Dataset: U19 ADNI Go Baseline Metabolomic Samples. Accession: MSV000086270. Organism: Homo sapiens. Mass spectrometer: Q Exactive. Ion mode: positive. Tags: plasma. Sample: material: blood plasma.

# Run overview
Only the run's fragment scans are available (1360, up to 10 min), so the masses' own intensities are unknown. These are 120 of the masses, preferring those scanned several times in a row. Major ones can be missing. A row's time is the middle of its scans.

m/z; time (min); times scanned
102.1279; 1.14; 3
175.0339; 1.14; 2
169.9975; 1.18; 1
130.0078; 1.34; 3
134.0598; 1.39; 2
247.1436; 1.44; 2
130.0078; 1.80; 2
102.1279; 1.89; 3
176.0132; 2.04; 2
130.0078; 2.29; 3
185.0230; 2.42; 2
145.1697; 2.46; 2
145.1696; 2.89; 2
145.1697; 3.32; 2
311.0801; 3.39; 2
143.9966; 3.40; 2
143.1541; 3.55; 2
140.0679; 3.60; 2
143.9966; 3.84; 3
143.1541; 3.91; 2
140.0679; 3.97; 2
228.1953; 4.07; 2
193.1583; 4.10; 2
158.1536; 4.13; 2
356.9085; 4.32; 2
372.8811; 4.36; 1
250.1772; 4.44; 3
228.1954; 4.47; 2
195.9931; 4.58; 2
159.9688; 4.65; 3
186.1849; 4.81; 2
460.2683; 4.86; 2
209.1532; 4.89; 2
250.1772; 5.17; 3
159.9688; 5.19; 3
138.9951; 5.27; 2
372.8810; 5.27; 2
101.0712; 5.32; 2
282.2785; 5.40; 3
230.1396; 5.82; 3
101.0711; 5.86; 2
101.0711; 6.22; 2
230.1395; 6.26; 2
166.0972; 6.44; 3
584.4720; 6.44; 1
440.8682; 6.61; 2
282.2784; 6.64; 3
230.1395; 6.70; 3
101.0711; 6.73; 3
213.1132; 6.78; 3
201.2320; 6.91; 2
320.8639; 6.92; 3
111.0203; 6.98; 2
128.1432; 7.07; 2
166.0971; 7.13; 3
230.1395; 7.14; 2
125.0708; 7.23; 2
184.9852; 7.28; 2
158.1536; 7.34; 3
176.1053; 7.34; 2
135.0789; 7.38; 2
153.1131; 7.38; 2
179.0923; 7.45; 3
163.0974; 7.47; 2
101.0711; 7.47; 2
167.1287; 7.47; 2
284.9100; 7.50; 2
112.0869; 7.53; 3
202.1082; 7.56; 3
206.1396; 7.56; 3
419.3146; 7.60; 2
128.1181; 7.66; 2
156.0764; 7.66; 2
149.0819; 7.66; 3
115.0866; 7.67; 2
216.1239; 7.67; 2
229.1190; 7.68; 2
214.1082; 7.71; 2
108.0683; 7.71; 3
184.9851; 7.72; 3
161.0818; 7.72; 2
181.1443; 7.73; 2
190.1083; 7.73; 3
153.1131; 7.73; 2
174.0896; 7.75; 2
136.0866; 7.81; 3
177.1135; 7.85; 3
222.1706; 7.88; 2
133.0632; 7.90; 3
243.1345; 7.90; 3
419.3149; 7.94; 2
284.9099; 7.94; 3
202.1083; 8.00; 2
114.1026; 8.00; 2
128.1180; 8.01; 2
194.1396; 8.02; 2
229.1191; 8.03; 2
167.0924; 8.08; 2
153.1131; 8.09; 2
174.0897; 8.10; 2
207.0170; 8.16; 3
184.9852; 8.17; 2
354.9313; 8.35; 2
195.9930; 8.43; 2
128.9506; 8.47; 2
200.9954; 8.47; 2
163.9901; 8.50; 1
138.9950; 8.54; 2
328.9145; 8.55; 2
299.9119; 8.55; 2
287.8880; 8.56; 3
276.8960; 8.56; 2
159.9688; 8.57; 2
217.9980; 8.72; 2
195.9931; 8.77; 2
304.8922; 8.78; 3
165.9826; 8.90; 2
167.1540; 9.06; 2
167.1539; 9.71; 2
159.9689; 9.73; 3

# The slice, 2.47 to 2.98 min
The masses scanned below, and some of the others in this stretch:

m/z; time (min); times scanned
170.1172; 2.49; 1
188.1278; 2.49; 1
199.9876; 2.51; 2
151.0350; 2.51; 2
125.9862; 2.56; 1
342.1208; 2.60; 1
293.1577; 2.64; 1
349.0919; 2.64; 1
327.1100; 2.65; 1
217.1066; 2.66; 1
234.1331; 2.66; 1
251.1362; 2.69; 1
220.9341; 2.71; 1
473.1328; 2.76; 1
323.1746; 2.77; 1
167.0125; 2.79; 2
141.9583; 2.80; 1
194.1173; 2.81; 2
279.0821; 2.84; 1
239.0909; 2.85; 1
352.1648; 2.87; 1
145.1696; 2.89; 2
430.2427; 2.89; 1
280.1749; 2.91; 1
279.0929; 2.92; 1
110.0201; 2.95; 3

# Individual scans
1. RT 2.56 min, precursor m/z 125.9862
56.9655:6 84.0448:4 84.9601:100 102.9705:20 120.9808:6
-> Likely calcium adduct ion: CaC3H4NO2+. (p = 0.65)

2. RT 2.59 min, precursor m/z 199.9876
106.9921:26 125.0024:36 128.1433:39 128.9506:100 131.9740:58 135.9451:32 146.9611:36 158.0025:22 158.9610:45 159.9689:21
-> Reads as inorganic or metal-containing ion. (p = 0.80)

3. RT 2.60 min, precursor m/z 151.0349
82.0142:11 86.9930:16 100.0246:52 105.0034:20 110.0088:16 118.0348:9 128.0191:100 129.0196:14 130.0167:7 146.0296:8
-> Likely magnesium adduct ion: MgC5H7N2O2+. (p = 0.79)

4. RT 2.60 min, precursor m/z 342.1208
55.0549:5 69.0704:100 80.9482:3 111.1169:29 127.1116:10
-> Low-mass fragments fit 127.1116 C8H15O+, 111.1169 C8H15+.

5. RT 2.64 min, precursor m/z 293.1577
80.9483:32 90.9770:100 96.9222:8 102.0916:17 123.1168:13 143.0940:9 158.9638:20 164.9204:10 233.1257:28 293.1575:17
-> Low-mass fragments fit 123.1168 C9H15+, 102.0916 C5H12NO+.

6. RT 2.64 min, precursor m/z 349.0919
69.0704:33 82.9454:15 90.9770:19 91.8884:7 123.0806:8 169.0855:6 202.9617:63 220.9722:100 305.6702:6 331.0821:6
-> Ion C12H22NaO8S+, likely [M+Na]+ of C12H22O8S; structure open. (p = 0.83).
Fragment ions:
- 331.0821 C12H20NaO7S+
- 220.9722 C4H6NaO7S+
- 202.9617 C4H4NaO6S+
- 169.0855 C9H13O3+
- 123.0806 C8H11O+
- 69.0704 C5H9+

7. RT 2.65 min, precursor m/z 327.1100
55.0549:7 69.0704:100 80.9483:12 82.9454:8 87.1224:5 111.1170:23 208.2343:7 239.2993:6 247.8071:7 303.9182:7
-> Appears at about the same time as scan 6, and together they fit one molecule, C12H22O8S, as [M+Na]+ there and [M+H]+ here. So this ion is probably C12H23O8S+.
Fragment ions:
- 111.1170 C8H15+
- 69.0704 C5H9+
- 55.0549 C4H7+

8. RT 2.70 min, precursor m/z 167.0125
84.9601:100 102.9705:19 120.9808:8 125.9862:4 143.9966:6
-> Reads as inorganic or metal-containing ion. (p = 0.80)

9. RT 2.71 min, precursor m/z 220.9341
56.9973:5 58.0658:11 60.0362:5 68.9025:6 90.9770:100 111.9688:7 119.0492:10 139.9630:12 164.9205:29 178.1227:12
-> Reads as inorganic or metal-containing ion. (p = 0.80)

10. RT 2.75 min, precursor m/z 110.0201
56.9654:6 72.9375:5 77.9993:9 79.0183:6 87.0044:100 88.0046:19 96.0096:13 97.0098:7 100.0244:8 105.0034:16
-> Reads as inorganic or metal-containing ion. (p = 0.91)

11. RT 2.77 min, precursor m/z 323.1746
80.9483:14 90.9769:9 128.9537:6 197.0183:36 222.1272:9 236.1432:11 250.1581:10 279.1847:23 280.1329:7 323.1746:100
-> Tentative composition C20H23N2O2+.

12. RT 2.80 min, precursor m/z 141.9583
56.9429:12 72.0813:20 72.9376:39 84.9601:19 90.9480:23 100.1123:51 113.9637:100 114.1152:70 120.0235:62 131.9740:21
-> Reads as inorganic or metal-containing ion. (p = 0.80)

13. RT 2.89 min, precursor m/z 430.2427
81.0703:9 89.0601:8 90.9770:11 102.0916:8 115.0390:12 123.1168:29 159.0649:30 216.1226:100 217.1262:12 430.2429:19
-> Likely COC(=O)CCC(=O)OCCN1C(C)(C)CC(OC(=O)CCC(=O)OC)CC1(C)C (C21H35NO8, [M+H]+). (p = 0.77).
Fragment ions:
- 430.2429 C21H36NO8+ precursor
- 216.1226 C10H18NO4+
- 159.0649 C7H11O4+ (*CCOC(=O)CCC(=O)OC)
- 123.1168 C9H15+
- 115.0390 C5H7O3+ (*C(=O)CCC(=O)OC)
- 102.0916 C5H12NO+
- 89.0601 C4H9O2+ (*CCC(=O)OC)
- 81.0703 C6H9+
Ranked candidates for C21H35NO8 [M+H]+:
- COC(=O)CCC(=O)OCCN1C(C)(C)CC(OC(=O)CCC(=O)OC)CC1(C)C: 0.77
- not listed: 0.23

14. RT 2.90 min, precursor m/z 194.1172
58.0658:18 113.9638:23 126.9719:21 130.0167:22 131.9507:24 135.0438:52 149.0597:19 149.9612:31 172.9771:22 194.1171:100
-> The ion is C11H16NO2+. This scan alone may not settle the call.

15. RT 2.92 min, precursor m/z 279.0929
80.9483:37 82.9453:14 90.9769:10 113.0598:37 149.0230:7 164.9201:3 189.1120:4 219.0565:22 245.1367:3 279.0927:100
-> Tentative composition C18H16OP+. Much of the strong signal is not assigned to this ion.

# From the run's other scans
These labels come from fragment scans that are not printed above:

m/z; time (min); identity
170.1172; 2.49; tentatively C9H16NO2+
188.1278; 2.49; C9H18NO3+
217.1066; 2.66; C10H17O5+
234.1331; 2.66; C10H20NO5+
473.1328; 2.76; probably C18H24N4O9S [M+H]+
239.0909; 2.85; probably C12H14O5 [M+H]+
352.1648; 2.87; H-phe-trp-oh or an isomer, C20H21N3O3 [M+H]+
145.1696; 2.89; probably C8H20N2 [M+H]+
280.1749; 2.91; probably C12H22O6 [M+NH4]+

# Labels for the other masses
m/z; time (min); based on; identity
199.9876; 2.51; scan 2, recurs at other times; probably an inorganic or metal-containing ion (perhaps background, or a peak's tail)
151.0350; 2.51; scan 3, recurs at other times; probably a magnesium adduct ion (perhaps background, or a peak's tail)
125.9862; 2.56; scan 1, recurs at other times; probably a calcium adduct ion (perhaps background, or a peak's tail)
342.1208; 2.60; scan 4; unlabelled
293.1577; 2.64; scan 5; unlabelled
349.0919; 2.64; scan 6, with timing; probably [M+Na]+ of the molecule that gives 327.1100 (C12H22O8S)
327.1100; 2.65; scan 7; probably C12H22O8S [M+H]+
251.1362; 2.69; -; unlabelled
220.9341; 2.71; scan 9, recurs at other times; probably an inorganic or metal-containing ion (perhaps background, or a peak's tail)
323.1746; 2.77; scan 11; tentatively C20H23N2O2+
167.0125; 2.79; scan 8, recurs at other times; probably an inorganic or metal-containing ion (perhaps background, or a peak's tail)
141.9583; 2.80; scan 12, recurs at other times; probably an inorganic or metal-containing ion (perhaps background, or a peak's tail)
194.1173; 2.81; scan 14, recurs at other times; probably C11H16NO2+ (perhaps background, or a peak's tail)
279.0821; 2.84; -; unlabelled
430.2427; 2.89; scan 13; likely COC(=O)CCC(=O)OCCN1C(C)(C)CC(OC(=O)CCC(=O)OC)CC1(C)C, C21H35NO8 [M+H]+, usually a lab contaminant
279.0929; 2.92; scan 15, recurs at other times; tentatively C18H16OP+ (the spectrum may be mixed) (perhaps background, or a peak's tail)
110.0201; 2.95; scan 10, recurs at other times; probably an inorganic or metal-containing ion (perhaps background, or a peak's tail)

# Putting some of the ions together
- At 2.65 min, 2 masses probably come from one molecule, C12H22O8S: 327.1100 [M+H]+ and 349.0919 [M+Na]+.